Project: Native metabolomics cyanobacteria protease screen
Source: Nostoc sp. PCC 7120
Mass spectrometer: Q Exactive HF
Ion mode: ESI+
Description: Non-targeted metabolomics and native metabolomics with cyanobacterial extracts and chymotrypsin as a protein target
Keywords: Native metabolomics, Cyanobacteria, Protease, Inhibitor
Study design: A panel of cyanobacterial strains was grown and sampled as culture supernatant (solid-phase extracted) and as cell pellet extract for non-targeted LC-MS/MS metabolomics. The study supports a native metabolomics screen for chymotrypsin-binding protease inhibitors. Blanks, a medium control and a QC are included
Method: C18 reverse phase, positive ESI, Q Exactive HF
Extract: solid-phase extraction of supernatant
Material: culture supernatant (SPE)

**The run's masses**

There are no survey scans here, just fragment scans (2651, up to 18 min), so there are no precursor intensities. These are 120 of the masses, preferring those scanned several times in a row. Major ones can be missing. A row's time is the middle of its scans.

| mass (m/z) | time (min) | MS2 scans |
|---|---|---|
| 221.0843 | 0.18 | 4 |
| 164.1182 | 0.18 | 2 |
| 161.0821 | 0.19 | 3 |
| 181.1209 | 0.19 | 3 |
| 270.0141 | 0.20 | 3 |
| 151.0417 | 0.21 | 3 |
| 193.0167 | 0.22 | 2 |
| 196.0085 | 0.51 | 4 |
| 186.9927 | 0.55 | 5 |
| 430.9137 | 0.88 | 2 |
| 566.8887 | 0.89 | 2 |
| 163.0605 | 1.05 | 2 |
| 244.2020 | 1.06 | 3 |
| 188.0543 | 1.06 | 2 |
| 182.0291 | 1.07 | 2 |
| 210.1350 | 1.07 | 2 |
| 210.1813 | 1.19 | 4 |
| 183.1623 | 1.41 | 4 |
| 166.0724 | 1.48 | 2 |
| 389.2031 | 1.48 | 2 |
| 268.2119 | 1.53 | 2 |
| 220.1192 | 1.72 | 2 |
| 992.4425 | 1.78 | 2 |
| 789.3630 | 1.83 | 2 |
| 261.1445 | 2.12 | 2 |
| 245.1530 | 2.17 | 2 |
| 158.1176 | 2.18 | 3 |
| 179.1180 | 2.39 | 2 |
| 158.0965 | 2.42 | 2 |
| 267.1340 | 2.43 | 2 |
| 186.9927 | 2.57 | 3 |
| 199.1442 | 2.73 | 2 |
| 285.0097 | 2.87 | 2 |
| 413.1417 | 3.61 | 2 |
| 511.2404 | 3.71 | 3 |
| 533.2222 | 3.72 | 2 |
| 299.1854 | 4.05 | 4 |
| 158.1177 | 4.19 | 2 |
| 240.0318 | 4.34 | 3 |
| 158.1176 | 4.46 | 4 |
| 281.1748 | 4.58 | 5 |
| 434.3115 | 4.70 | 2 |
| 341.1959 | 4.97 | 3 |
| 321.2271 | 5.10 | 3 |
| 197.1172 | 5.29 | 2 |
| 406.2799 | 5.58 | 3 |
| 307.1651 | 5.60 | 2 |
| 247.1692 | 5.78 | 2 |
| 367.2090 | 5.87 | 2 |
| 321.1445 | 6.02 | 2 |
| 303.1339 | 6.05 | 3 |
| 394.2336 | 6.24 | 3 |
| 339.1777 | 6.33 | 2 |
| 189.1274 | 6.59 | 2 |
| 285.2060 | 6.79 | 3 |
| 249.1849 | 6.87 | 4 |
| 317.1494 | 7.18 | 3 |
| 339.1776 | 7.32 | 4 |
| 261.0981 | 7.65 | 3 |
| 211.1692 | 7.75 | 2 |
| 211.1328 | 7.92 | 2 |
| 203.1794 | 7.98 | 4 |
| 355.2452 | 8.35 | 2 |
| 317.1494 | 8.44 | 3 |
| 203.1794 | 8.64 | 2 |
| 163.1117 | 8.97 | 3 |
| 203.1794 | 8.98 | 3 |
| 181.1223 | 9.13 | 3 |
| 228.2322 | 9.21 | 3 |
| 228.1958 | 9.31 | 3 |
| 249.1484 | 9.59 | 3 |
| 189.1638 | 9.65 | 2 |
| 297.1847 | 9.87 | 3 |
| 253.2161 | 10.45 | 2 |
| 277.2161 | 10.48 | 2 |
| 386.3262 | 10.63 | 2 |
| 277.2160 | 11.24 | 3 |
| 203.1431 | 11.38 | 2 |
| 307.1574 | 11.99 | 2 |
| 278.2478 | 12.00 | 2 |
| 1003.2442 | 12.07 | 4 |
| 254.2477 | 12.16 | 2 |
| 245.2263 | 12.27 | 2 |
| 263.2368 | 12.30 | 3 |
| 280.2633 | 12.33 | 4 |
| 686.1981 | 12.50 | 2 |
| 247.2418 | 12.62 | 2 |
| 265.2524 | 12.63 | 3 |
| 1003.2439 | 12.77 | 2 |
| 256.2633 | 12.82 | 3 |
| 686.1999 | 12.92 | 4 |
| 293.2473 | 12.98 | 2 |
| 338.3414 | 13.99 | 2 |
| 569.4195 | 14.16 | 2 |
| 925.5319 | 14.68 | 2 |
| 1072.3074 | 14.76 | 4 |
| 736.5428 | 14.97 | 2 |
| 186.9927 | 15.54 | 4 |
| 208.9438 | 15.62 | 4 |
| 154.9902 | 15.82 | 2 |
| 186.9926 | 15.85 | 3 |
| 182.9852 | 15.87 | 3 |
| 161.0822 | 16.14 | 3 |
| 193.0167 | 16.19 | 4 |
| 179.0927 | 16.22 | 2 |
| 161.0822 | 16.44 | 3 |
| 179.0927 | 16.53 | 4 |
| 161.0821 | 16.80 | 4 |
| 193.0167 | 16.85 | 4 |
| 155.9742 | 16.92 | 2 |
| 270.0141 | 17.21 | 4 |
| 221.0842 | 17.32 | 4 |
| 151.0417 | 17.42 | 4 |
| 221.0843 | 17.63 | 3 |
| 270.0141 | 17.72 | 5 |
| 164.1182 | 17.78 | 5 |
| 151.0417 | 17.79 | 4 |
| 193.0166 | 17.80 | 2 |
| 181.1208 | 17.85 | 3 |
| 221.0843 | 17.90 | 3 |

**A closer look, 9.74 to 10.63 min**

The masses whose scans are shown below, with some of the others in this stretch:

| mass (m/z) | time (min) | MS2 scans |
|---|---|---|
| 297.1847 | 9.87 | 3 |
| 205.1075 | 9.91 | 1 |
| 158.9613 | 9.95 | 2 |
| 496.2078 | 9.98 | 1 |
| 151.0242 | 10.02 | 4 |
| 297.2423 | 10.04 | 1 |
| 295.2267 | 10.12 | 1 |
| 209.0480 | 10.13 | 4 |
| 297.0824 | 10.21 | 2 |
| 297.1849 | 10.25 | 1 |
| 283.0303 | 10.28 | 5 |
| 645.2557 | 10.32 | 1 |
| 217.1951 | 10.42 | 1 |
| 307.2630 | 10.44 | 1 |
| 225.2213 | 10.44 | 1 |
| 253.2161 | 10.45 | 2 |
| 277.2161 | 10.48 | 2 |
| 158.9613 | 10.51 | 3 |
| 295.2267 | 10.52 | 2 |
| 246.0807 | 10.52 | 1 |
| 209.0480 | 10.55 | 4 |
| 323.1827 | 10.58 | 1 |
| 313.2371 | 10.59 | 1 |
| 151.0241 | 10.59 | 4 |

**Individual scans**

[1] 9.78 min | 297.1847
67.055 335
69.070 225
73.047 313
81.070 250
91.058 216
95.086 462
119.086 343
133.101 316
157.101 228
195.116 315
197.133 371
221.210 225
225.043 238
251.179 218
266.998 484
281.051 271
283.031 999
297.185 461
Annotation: Composition C20H25O2+; not identified further.
Peak assignments: m/z 67.055 C5H7+; m/z 69.070 C5H9+; m/z 81.070 C6H9+; m/z 95.086 C7H11+; m/z 119.086 C9H11+; m/z 133.101 C10H13+; m/z 157.101 C12H13+; m/z 197.133 C15H17+; m/z 251.179 C19H23+ (CH2O2 lost); m/z 297.185 C20H25O2+ (precursor)

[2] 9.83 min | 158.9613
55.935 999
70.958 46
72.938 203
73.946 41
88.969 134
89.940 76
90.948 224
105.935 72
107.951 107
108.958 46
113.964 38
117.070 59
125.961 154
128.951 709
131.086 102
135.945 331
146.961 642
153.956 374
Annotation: Likely salt cluster ion.

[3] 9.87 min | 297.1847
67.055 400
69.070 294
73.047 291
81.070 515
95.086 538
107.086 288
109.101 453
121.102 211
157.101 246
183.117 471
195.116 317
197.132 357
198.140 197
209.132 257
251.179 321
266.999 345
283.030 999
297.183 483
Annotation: Composition C20H25O2+; not identified further.
Peak assignments: m/z 67.055 C5H7+; m/z 69.070 C5H9+; m/z 81.070 C6H9+; m/z 95.086 C7H11+; m/z 107.086 C8H11+; m/z 109.101 C8H13+; m/z 121.102 C9H13+; m/z 157.101 C12H13+; m/z 183.117 C14H15+; m/z 197.132 C15H17+; m/z 198.140 C15H18+•; m/z 209.132 C16H17+ (C4H8O2 lost); m/z 251.179 C19H23+ (CH2O2 lost); m/z 297.183 C20H25O2+ (precursor)

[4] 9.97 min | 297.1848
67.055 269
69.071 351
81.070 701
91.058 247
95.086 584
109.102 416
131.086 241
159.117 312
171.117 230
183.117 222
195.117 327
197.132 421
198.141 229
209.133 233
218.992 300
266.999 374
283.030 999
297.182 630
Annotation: Fragments with one fitting formula: 171.117 C13H15+, 131.086 C10H11+, 109.102 C8H13+, 95.086 C7H11+, 81.070 C6H9+, 67.055 C5H7+. No formula scored well. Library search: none.

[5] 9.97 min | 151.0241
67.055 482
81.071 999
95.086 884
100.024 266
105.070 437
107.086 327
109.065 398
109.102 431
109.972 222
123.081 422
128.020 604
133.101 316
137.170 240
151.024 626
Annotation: No formula scored well. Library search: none.

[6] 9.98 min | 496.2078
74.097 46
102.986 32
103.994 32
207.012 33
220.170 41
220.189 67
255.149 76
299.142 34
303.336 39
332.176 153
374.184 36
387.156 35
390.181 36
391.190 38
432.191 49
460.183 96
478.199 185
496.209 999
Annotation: Ion formula probably C26H30N3O7+. This scan alone may not settle the call.
Peak assignments: m/z 74.097 C4H12N+; m/z 220.170 C14H22NO+; m/z 299.142 C20H17N3+•; m/z 332.176 C21H22N3O+; m/z 374.184 C20H26N2O5+•; m/z 387.156 C20H23N2O6+; m/z 390.181 C20H26N2O6+•; m/z 391.190 C23H25N3O3+•; m/z 432.191 C22H28N2O7+•; m/z 478.199 C26H28N3O6+ (H2O lost); m/z 496.209 C26H30N3O7+ (precursor)

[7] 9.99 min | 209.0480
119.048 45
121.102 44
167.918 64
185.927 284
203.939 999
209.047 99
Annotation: Likely inorganic or metal-containing ion. This scan alone may not settle the call.

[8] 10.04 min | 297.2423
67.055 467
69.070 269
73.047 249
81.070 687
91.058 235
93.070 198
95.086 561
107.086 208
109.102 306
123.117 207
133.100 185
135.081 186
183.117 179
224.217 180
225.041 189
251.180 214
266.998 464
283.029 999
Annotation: Composition C18H33O3+; not identified further.

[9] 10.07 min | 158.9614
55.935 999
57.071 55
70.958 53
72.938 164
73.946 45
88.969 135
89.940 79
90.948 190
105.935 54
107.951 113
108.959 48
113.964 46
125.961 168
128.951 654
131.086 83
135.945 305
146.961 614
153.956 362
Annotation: Likely salt cluster ion.

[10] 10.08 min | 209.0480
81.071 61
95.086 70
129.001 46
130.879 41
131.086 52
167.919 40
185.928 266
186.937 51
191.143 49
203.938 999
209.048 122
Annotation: Likely inorganic or metal-containing ion.

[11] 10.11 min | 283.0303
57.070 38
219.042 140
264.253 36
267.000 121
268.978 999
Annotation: Likely inorganic or metal-containing ion. This scan alone may not settle the call.

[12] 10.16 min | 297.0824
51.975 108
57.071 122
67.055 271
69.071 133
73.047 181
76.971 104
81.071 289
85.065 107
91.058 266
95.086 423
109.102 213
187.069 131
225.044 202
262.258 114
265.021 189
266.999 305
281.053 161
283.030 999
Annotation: Fragments with one fitting formula: 95.086 C7H11+. No formula scored well. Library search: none.

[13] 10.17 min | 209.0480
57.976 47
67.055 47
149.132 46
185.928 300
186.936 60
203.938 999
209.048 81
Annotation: Likely inorganic or metal-containing ion. This scan alone may not settle the call.

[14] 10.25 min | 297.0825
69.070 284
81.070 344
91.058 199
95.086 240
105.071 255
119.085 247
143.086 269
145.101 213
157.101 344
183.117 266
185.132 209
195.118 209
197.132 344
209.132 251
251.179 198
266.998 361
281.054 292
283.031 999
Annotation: Fragments with one fitting formula: 95.086 C7H11+, 81.070 C6H9+, 69.070 C5H9+. No formula scored well. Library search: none.

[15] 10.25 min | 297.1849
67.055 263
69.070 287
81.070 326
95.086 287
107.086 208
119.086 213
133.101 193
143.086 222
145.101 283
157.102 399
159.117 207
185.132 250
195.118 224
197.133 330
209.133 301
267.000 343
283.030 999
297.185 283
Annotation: Composition C20H25O2+; not identified further.
Peak assignments: m/z 67.055 C5H7+; m/z 69.070 C5H9+; m/z 81.070 C6H9+; m/z 95.086 C7H11+; m/z 107.086 C8H11+; m/z 119.086 C9H11+; m/z 133.101 C10H13+; m/z 143.086 C11H11+; m/z 145.101 C11H13+; m/z 157.102 C12H13+; m/z 159.117 C12H15+; m/z 195.118 C15H15+; m/z 197.133 C15H17+; m/z 209.133 C16H17+ (C4H8O2 lost); m/z 297.185 C20H25O2+ (precursor)

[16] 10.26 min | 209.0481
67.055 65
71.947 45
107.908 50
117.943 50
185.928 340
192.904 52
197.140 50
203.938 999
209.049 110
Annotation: Likely inorganic or metal-containing ion. This scan alone may not settle the call.

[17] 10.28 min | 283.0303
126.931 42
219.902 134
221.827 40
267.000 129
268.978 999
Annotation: Likely inorganic or metal-containing ion.

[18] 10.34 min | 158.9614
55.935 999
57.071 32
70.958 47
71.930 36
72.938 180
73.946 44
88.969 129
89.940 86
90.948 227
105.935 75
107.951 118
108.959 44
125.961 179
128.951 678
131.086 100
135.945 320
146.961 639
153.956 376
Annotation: Likely salt cluster ion.

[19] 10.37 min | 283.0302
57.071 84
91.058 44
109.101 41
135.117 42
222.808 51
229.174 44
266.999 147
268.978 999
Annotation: Likely inorganic or metal-containing ion.

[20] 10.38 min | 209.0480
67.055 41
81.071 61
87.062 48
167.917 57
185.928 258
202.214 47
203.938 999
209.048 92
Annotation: Likely inorganic or metal-containing ion.

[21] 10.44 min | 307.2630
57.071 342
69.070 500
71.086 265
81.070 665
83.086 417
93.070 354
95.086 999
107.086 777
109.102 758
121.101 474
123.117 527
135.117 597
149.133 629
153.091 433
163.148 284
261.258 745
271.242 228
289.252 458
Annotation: Composition C20H35O2+; not identified further.
Peak assignments: m/z 57.071 C4H9+; m/z 69.070 C5H9+; m/z 71.086 C5H11+; m/z 81.070 C6H9+; m/z 83.086 C6H11+; m/z 93.070 C7H9+; m/z 95.086 C7H11+; m/z 107.086 C8H11+; m/z 109.102 C8H13+; m/z 121.101 C9H13+; m/z 123.117 C9H15+; m/z 135.117 C10H15+; m/z 149.133 C11H17+; m/z 153.091 C9H13O2+; m/z 163.148 C12H19+; m/z 261.258 C19H33+ (CH2O2 lost); m/z 271.242 C20H31+ (2 H2O lost)

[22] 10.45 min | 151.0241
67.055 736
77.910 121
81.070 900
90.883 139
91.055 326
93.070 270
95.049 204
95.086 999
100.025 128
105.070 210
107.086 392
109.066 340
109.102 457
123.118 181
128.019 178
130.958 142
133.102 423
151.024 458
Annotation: No formula scored well. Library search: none.

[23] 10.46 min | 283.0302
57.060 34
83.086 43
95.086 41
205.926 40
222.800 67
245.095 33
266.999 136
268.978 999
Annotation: Likely inorganic or metal-containing ion. This scan alone may not settle the call.

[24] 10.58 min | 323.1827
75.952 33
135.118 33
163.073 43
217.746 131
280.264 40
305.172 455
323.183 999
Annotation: Losses from the precursor: H2O to 305.172. No formula scored well. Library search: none.

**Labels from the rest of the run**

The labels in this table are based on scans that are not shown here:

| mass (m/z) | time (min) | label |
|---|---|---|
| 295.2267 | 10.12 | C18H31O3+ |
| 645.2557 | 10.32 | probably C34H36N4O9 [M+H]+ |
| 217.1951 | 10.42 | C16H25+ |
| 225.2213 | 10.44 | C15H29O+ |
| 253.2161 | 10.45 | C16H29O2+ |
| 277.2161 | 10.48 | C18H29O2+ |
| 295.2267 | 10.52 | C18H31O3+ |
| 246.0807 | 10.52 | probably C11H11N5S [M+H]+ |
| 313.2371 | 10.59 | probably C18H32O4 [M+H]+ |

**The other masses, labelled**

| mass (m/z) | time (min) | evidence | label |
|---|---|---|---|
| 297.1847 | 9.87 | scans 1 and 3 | C20H25O2+ |
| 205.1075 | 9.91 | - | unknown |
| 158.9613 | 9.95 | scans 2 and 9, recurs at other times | probably a salt cluster ion (perhaps background, or a peak's tail) |
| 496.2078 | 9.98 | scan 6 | tentatively C26H30N3O7+ |
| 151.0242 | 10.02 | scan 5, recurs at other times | unknown (perhaps background, or a peak's tail) |
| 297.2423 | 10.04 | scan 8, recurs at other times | probably C18H33O3+ (perhaps background, or a peak's tail) |
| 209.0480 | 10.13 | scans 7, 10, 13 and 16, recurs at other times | probably an inorganic or metal-containing ion (perhaps background, or a peak's tail) |
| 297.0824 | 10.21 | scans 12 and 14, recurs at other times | unknown (perhaps background, or a peak's tail) |
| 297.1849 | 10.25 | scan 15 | C20H25O2+ |
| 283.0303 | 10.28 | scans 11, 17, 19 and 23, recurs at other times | probably an inorganic or metal-containing ion (perhaps background, or a peak's tail) |
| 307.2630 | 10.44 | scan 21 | C20H35O2+ |
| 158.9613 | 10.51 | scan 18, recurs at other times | probably a salt cluster ion (perhaps background, or a peak's tail) |
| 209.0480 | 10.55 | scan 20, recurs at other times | probably an inorganic or metal-containing ion (perhaps background, or a peak's tail) |
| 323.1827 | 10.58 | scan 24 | unknown |
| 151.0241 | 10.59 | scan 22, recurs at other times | unknown (perhaps background, or a peak's tail) |